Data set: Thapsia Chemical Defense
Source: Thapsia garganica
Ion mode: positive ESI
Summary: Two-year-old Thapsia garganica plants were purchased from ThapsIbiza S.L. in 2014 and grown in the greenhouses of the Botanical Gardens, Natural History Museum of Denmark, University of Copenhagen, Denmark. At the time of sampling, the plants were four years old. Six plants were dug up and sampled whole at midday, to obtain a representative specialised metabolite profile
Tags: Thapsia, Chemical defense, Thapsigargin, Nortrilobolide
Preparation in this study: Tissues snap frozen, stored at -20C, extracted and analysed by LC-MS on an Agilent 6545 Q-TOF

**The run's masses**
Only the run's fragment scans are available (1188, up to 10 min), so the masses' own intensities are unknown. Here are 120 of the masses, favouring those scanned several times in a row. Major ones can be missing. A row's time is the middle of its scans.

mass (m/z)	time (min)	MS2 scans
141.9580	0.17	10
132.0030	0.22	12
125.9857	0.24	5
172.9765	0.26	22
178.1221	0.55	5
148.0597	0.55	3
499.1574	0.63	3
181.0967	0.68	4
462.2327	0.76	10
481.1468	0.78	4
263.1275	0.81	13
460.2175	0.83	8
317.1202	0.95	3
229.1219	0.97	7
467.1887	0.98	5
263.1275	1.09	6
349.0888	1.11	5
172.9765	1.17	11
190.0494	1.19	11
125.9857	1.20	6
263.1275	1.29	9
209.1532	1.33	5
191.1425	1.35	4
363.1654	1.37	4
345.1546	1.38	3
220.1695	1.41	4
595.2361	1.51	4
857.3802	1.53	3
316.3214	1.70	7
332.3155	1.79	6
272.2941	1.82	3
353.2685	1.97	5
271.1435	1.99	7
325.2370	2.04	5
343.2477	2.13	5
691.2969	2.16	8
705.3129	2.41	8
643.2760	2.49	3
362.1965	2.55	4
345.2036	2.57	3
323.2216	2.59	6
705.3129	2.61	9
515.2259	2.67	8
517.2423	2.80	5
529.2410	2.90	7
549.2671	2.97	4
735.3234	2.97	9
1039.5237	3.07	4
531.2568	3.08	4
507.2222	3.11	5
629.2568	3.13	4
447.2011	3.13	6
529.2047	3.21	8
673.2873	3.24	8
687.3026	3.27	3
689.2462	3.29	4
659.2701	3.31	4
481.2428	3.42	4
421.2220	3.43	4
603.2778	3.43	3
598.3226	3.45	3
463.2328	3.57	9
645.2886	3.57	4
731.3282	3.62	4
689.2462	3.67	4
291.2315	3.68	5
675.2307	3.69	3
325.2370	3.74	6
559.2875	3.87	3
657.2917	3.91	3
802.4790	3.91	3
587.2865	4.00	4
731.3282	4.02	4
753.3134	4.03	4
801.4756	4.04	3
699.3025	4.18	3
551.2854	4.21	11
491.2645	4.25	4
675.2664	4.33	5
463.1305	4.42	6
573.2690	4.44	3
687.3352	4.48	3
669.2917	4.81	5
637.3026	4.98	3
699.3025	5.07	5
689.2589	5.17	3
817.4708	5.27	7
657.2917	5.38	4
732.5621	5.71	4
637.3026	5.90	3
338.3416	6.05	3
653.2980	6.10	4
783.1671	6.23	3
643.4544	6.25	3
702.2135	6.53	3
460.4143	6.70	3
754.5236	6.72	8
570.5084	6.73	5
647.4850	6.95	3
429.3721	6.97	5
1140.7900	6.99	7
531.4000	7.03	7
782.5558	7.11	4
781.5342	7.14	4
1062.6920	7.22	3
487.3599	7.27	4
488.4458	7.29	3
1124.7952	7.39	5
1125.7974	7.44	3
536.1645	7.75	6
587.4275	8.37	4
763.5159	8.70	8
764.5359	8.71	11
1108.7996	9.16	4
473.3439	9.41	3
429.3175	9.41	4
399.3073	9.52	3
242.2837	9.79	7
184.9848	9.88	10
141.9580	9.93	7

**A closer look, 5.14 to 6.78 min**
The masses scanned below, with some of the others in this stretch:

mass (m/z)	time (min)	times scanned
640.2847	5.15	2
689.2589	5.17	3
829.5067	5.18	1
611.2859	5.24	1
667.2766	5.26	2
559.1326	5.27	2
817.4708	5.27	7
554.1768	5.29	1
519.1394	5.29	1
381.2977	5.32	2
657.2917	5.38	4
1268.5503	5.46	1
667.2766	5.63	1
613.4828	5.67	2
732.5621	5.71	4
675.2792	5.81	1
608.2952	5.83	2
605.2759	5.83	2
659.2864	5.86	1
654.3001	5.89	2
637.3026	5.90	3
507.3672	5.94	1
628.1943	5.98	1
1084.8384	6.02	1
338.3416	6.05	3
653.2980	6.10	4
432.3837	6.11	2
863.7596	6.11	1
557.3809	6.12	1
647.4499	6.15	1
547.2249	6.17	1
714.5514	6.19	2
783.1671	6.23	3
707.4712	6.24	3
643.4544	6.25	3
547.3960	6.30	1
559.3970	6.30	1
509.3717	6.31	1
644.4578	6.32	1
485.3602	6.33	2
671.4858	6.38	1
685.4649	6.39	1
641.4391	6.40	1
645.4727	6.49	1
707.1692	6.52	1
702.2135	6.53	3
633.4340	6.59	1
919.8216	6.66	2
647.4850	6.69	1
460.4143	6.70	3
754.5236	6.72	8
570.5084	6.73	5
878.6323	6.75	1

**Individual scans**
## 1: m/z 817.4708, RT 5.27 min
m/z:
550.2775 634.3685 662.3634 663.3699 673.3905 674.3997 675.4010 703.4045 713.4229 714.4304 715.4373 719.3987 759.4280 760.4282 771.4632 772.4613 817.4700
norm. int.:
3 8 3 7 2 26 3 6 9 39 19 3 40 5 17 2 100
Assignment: Best ion formula, uncertain: C43H70NaO13+. This scan alone may not settle the call. Estimated probability 0.79.
Assigned peaks:
m/z 817.4700 C43H70NaO13+ (precursor)
m/z 771.4632 C42H68NaO11+

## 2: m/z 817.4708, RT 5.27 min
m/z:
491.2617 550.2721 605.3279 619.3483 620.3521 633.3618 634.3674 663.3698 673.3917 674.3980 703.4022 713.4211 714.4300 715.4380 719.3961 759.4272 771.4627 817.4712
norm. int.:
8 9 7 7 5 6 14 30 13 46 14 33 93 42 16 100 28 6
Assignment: Best ion formula, uncertain: C43H70NaO13+. This scan alone may not settle the call. Estimated probability 0.79.
Assigned peaks:
m/z 817.4712 C43H70NaO13+ (precursor)
m/z 771.4627 C42H68NaO11+
m/z 619.3483 C34H51O10+

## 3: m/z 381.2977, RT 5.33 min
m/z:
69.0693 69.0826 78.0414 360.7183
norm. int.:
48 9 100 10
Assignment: The ion is C21H42NaO4+. Another ion of the same compound would help confirm this. Some main peaks are unassigned, so the spectrum may be mixed.

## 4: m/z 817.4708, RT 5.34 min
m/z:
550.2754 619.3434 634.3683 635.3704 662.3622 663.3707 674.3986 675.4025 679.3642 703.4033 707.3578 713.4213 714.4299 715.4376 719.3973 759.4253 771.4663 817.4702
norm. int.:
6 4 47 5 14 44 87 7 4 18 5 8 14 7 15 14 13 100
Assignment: Best ion formula, uncertain: C43H70NaO13+. This scan alone may not settle the call. Estimated probability 0.71.
Assigned peaks:
m/z 817.4702 C43H70NaO13+ (precursor)
m/z 771.4663 C42H68NaO11+

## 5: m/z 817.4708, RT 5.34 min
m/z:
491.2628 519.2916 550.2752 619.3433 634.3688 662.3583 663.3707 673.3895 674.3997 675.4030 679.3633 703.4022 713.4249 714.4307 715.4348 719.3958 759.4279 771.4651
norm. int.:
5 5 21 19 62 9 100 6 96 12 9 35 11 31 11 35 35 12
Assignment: Best ion formula, uncertain: C43H70NaO13+. This scan alone may not settle the call. Estimated probability 0.69.
Assigned peaks:
m/z 771.4651 C42H68NaO11+

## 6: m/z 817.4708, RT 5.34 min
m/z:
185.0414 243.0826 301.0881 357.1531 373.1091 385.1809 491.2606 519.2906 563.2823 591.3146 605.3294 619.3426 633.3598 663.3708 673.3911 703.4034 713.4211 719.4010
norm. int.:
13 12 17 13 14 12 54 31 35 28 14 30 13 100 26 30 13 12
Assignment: Best ion formula, uncertain: C43H70NaO13+. This scan alone may not settle the call. Estimated probability 0.74.
Assigned peaks:
m/z 719.4010 C39H59O12+
m/z 301.0881 C11H18NaO8+
m/z 243.0826 C9H16NaO6+
m/z 185.0414 C6H10NaO5+

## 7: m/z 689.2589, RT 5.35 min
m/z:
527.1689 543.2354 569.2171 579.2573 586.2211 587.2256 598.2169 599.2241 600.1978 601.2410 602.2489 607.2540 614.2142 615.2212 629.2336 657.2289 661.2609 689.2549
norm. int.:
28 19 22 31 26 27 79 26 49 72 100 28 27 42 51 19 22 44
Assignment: C37H38N4NaO8+; most likely C37H38N4O8 as [M+Na]+. No structure assigned. Another ion of the same compound would help confirm this. Estimated probability 0.74.
Assigned peaks:
m/z 689.2549 C37H38N4NaO8+ (precursor)
m/z 661.2609 C36H38N4NaO7+
m/z 657.2289 C36H34N4NaO7+
m/z 629.2336 C35H34N4NaO6+
m/z 614.2142 C36H33NNaO7+
m/z 586.2211 C35H33NNaO6+

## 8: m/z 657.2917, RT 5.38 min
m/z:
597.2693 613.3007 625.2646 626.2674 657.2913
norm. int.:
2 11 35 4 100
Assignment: Best ion formula, uncertain: C36H41N4O8+. This scan alone may not settle the call. Estimated probability 0.70.
Assigned peaks:
m/z 657.2913 C36H41N4O8+ (precursor)
m/z 625.2646 C35H37N4O7+
m/z 613.3007 C35H41N4O6+
m/z 597.2693 C34H37N4O6+

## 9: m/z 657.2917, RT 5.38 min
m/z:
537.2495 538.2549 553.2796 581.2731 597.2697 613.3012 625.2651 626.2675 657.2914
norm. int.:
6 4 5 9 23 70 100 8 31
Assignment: Best ion formula, uncertain: C36H41N4O8+. This scan alone may not settle the call. Estimated probability 0.70.
Assigned peaks:
m/z 657.2914 C36H41N4O8+ (precursor)
m/z 625.2651 C35H37N4O7+
m/z 613.3012 C35H41N4O6+
m/z 597.2697 C34H37N4O6+
m/z 581.2731 C34H37N4O5+

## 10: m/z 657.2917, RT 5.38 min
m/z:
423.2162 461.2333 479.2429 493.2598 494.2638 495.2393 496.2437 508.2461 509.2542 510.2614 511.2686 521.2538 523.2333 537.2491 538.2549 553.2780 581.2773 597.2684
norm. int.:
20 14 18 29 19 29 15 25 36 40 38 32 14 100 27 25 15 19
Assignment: C36H41N4O8+; most likely C36H40N4O8 as [M+H]+. No structure assigned. Estimated probability 0.71.
Assigned peaks:
m/z 597.2684 C34H37N4O6+
m/z 581.2773 C34H37N4O5+
m/z 495.2393 C30H31N4O3+

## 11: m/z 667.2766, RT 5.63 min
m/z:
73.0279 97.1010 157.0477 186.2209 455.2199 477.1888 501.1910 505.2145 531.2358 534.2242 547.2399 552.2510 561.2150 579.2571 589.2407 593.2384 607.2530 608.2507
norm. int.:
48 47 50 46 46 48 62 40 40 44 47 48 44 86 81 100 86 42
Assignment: Best ion formula, uncertain: C37H39N4O8+. Estimated probability 0.73.
Assigned peaks:
m/z 608.2507 C36H36N2O7+•
m/z 607.2530 C35H35N4O6+
m/z 593.2384 C34H33N4O6+
m/z 589.2407 C35H33N4O5+
m/z 579.2571 C34H35N4O5+
m/z 561.2150 C33H29N4O5+
m/z 547.2399 C31H35N2O7+
m/z 505.2145 C35H27N3O+•
m/z 157.0477 C5H7N3O3+•
m/z 97.1010 C7H13+
m/z 73.0279 C3H5O2+

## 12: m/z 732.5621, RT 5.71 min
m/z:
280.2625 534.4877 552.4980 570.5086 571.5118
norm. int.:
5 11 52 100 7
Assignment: Tentatively the lipid HexCer 34:1;O4 (C40H77NO10, [M+H]+). Estimated probability 0.52.
Assigned peaks:
m/z 570.5086 C34H68NO5+
m/z 552.4980 C34H66NO4+
m/z 534.4877 C34H64NO3+
m/z 280.2625 C18H34NO+

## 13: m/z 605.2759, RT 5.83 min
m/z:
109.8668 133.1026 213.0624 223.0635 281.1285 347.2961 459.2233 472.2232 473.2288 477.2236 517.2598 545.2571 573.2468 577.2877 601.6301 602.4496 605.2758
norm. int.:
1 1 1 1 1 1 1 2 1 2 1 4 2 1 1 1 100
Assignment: Best ion formula, uncertain: C36H37N4O5+. Estimated probability 0.78.
Candidates for C36H36N4O5 [M+H]+, with the chance of each:
C=CC1=C(C)c2cc3[nH]c(cc4c(CCC(=O)O)c(C)c(cc5nc(cc1n2)C(C)=C5C=C)n4CC=O)c(CCC(=O)O)c3C 0.16
COC(OC)c1cnc(C(=O)Nc2cccc(-c3cccc(NC(=O)c4cc(C5CC5)c(C=O)cn4)c3C)c2C)cc1C1CC1 0.10
not listed 0.74
Assigned peaks:
m/z 605.2758 C36H37N4O5+ (precursor)
m/z 573.2468 C35H33N4O4+
m/z 545.2571 C34H33N4O3+
m/z 517.2598 C33H33N4O2+
m/z 459.2233 C28H31N2O4+
m/z 281.1285 C17H17N2O2+
m/z 223.0635 C14H9NO2+•

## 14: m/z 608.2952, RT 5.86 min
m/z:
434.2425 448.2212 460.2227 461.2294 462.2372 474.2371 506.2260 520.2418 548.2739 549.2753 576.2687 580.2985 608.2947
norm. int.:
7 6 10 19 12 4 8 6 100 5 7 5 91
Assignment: Best ion formula, uncertain: C36H39N4O5+. The selected precursor is its M+1 isotope peak.

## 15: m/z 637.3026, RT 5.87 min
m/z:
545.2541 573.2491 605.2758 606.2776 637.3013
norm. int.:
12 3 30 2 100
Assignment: C37H41N4O6+; most likely C37H40N4O6 as [M+H]+. No structure assigned. Estimated probability 0.78.
Candidates for C37H40N4O6 [M+H]+, with the chance of each:
C=Cc1c2[nH]c(c1C)C=C1NC(=C3c4[nH]c(c(C)c4C(=O)C3C(=O)OC)C=c3[nH]c(c(C=O)c3CC)=C2)C(CCC(=O)OCC)C1C 0.08
C=Cc1c(C)c2cc3nc(c(CC(=O)OC)c4nc(cc5[nH]c(cc1[nH]2)c(C)c5CC)C(C)=C4C(=O)OC)C(CCC(=O)OC)=C3C (in silico) 0.08
not listed 0.84
Assigned peaks:
m/z 637.3013 C37H41N4O6+ (precursor)
m/z 605.2758 C36H37N4O5+
m/z 573.2491 C35H33N4O4+
m/z 545.2541 C34H33N4O3+

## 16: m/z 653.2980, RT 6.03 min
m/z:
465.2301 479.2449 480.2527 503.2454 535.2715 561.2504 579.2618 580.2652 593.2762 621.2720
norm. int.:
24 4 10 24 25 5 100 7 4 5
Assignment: C37H41N4O7+; most likely C37H40N4O7 as [M+H]+. No structure assigned. Estimated probability 0.96.
Candidates for C37H40N4O7 [M+H]+, with the chance of each:
C=Cc1c(C)c2cc3nc(c4c5nc(cc6[nH]c(cc1[nH]2)c(C)c6CC)C(C)=C5C(=O)OC4(OC)C(=O)OC)C(CCC(=O)OC)C3C 0.26
C=Cc1c2[nH]c(c1C)C=C1N=C(C(=C(O)C(=O)OC)C3=NC(=CC4=NC(=C2)C(C)=C4CC)C(C)=C3C(=O)OC)C(CCC(=O)OC)C1C 0.24
CCC1=C(C=O)c2cc3[nH]c(cc4nc(c5c6[nH]c(cc1n2)c(C)c6C(=O)C5(OC)C(=O)OC)C(CCC(=O)OC)C4C)c(C)c3CC (in silico) 0.03
not listed 0.47
Assigned peaks:
m/z 621.2720 C36H37N4O6+
m/z 593.2762 C35H37N4O5+
m/z 579.2618 C34H35N4O5+
m/z 561.2504 C34H33N4O4+
m/z 535.2715 C33H35N4O3+
m/z 480.2527 C32H34NO3+

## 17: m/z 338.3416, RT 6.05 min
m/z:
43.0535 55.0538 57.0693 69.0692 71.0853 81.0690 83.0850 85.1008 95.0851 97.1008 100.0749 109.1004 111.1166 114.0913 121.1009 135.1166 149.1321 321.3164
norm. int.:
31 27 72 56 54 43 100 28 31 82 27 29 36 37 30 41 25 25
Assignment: Lipid FA 22:1 amide (C22H43NO, [M+H]+), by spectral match.
Assigned peaks:
m/z 321.3164 C22H41O+
m/z 149.1321 C11H17+
m/z 135.1166 C10H15+
m/z 121.1009 C9H13+
m/z 114.0913 C6H12NO+
m/z 111.1166 C8H15+
m/z 109.1004 C8H13+
m/z 100.0749 C5H10NO+
m/z 97.1008 C7H13+
m/z 95.0851 C7H11+
m/z 85.1008 C6H13+
m/z 83.0850 C6H11+
m/z 81.0690 C6H9+
m/z 71.0853 C5H11+
m/z 69.0692 C5H9+
m/z 57.0693 C4H9+
m/z 55.0538 C4H7+

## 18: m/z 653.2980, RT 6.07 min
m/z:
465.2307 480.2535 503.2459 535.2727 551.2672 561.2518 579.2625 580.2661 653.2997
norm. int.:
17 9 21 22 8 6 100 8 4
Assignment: C37H41N4O7+; most likely C37H40N4O7 as [M+H]+. No structure assigned. Estimated probability 0.96.
Candidates for C37H40N4O7 [M+H]+, with the chance of each:
C=Cc1c(C)c2cc3nc(c4c5nc(cc6[nH]c(cc1[nH]2)c(C)c6CC)C(C)=C5C(=O)OC4(OC)C(=O)OC)C(CCC(=O)OC)C3C 0.26
C=Cc1c2[nH]c(c1C)C=C1N=C(C(=C(O)C(=O)OC)C3=NC(=CC4=NC(=C2)C(C)=C4CC)C(C)=C3C(=O)OC)C(CCC(=O)OC)C1C 0.24
CCC1=C(C=O)c2cc3[nH]c(cc4nc(c5c6[nH]c(cc1n2)c(C)c6C(=O)C5(OC)C(=O)OC)C(CCC(=O)OC)C4C)c(C)c3CC (in silico) 0.03
not listed 0.47
Assigned peaks:
m/z 653.2997 C37H41N4O7+ (precursor)
m/z 579.2625 C34H35N4O5+
m/z 561.2518 C34H33N4O4+
m/z 551.2672 C33H35N4O4+
m/z 535.2727 C33H35N4O3+
m/z 480.2535 C32H34NO3+

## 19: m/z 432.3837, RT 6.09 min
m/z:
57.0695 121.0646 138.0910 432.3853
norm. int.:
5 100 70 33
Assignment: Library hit: CCCCCCCCCCCCCCCCCCCC(=O)NCCc1ccc(O)cc1; C28H49NO2; [M+H]+. Chain isomers are possible.
Assigned peaks:
m/z 432.3853 C28H50NO2+ (precursor)
m/z 138.0910 C8H12NO+
m/z 121.0646 C8H9O+
m/z 57.0695 C4H9+

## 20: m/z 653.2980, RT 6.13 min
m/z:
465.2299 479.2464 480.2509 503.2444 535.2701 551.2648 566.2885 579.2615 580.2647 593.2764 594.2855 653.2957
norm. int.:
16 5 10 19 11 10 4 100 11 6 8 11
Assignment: C37H41N4O7+; most likely C37H40N4O7 as [M+H]+. No structure assigned. Estimated probability 0.93. Class: Tetrapyrroles and derivatives.
Candidates for C37H40N4O7 [M+H]+, with the chance of each:
C=Cc1c(C)c2cc3nc(c4c5nc(cc6[nH]c(cc1[nH]2)c(C)c6CC)C(C)=C5C(=O)OC4(OC)C(=O)OC)C(CCC(=O)OC)C3C 0.25
C=Cc1c2[nH]c(c1C)C=C1N=C(C(=C(O)C(=O)OC)C3=NC(=CC4=NC(=C2)C(C)=C4CC)C(C)=C3C(=O)OC)C(CCC(=O)OC)C1C 0.24
CCC1=C(C=O)c2cc3[nH]c(cc4nc(c5c6[nH]c(cc1n2)c(C)c6C(=O)C5(OC)C(=O)OC)C(CCC(=O)OC)C4C)c(C)c3CC (in silico) 0.03
not listed 0.48
Assigned peaks:
m/z 653.2957 C37H41N4O7+ (precursor)
m/z 593.2764 C35H37N4O5+
m/z 579.2615 C34H35N4O5+
m/z 551.2648 C33H35N4O4+

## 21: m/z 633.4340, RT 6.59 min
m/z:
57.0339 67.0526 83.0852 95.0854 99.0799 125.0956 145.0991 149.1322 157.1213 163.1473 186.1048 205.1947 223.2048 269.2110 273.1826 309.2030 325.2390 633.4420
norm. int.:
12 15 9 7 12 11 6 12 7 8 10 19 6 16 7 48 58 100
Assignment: Small ions: 163.1473 C12H19+, 149.1322 C11H17+, 95.0854 C7H11+, 83.0852 C6H11+, 57.0339 C3H5O+. No confident formula. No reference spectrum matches.

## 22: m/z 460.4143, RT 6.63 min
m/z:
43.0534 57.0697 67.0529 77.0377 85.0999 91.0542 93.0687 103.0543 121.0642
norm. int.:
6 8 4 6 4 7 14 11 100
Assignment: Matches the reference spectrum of N-Docosanoyltyramine. Formula C30H53NO2, ion [M+H]+, structure CCCCCCCCCCCCCCCCCCCCCC(=O)NCCc1ccc(O)cc1. Branching and double-bond position are not determined by this spectrum.
Assigned peaks:
m/z 121.0642 C8H9O+
m/z 103.0543 C8H7+
m/z 93.0687 C7H9+
m/z 91.0542 C7H7+
m/z 85.0999 C6H13+
m/z 77.0377 C6H5+

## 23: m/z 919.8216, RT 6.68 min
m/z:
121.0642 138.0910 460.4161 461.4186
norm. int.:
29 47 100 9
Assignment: Comes out with scan 22, and the two masses fit one molecule, C30H53NO2, as [M+H]+ there and [2M+H]+ here. That would make the ion C60H107N2O4+.
Assigned peaks:
m/z 460.4161 C30H54NO2+
m/z 138.0910 C8H12NO+
m/z 121.0642 C8H9O+

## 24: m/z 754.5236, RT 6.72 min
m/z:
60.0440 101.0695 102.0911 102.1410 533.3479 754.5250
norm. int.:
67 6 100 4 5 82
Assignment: Small ions: 101.0695 C4H9N2O+, 60.0440 C2H6NO+. No confident formula. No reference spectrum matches.

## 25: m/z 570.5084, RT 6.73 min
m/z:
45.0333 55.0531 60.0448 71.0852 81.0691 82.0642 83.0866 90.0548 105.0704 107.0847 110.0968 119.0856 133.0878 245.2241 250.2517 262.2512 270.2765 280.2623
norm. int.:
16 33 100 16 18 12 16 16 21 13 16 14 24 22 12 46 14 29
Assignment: Best ion formula, uncertain: C34H68NO5+. Estimated probability 0.74.
Assigned peaks:
m/z 280.2623 C18H34NO+
m/z 270.2765 C17H36NO+
m/z 262.2512 C18H32N+
m/z 250.2517 C17H32N+
m/z 245.2241 C18H29+
m/z 119.0856 C9H11+
m/z 110.0968 C7H12N+
m/z 107.0847 C8H11+
m/z 105.0704 C8H9+
m/z 90.0548 C3H8NO2+
m/z 82.0642 C5H8N+
m/z 81.0691 C6H9+
m/z 71.0852 C5H11+
m/z 60.0448 C2H6NO+
m/z 55.0531 C4H7+
m/z 45.0333 C2H5O+

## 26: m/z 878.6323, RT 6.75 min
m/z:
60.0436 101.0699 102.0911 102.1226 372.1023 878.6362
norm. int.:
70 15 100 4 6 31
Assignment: Small ions: 101.0699 C4H9N2O+, 60.0436 C2H6NO+. No confident formula. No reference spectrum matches.

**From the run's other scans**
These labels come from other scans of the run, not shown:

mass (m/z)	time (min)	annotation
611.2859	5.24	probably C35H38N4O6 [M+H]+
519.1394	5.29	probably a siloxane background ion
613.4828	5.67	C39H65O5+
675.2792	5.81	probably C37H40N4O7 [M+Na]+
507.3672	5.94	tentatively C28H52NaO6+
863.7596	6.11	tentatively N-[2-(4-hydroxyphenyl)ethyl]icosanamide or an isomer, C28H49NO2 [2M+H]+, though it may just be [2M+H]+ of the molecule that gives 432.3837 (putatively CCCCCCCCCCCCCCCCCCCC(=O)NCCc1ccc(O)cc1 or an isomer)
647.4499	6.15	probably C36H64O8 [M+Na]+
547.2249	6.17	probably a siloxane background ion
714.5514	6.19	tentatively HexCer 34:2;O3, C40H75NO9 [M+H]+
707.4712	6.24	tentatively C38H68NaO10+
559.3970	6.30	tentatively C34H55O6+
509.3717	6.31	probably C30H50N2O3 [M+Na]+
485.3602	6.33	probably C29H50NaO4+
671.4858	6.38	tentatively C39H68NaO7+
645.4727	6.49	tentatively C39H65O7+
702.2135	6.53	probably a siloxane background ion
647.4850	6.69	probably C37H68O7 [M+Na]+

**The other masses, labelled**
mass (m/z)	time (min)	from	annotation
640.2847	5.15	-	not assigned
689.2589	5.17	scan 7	probably C37H38N4O8 [M+Na]+
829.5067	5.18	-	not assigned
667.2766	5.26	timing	probably [M+H]+ of the molecule that gives 689.2589 (C37H38N4O8)
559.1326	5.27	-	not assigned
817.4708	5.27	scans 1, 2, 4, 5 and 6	tentatively C43H70NaO13+
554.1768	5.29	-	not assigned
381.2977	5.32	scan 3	probably C21H42NaO4+ (the spectrum may be mixed)
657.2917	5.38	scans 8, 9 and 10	probably C36H40N4O8 [M+H]+
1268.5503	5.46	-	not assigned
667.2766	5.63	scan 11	tentatively C37H39N4O8+
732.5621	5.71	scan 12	tentatively HexCer 34:1;O4, C40H77NO10 [M+H]+
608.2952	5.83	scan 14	perhaps an isotope peak of C36H39N4O5+
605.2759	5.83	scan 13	tentatively C36H37N4O5+
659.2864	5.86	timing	probably [M+Na]+ of the molecule that gives 637.3026 (C37H40N4O6)
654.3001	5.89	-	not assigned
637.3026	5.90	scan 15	probably C37H40N4O6 [M+H]+
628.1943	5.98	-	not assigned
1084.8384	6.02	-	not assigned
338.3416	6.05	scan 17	putatively FA 22:1 amide, C22H43NO [M+H]+, usually a lab contaminant
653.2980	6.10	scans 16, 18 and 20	probably C37H40N4O7 [M+H]+
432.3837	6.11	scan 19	putatively CCCCCCCCCCCCCCCCCCCC(=O)NCCc1ccc(O)cc1 or an isomer, C28H49NO2 [M+H]+
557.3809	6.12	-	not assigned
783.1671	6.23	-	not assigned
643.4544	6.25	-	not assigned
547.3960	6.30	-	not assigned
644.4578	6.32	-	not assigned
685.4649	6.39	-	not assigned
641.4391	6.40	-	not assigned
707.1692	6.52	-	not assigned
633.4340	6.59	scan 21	not assigned
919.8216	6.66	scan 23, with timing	probably [2M+H]+ of the molecule that gives 460.4143 (putatively N-Docosanoyltyramine or an isomer)
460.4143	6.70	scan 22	putatively N-Docosanoyltyramine or an isomer, C30H53NO2 [M+H]+
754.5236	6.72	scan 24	not assigned
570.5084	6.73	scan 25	tentatively C34H68NO5+
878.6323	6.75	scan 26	not assigned

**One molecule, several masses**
- At 5.17 min, 2 masses probably come from one molecule, C37H38N4O8: 689.2589 [M+Na]+ and 667.2766 [M+H]+.
- At 5.90 min, 2 masses probably come from one molecule, C37H40N4O6: 637.3026 [M+H]+ and 659.2864 [M+Na]+.
- At 6.70 min, 2 masses probably come from one molecule, putatively N-Docosanoyltyramine or an isomer (C30H53NO2): 460.4143 [M+H]+ and 919.8216 [2M+H]+.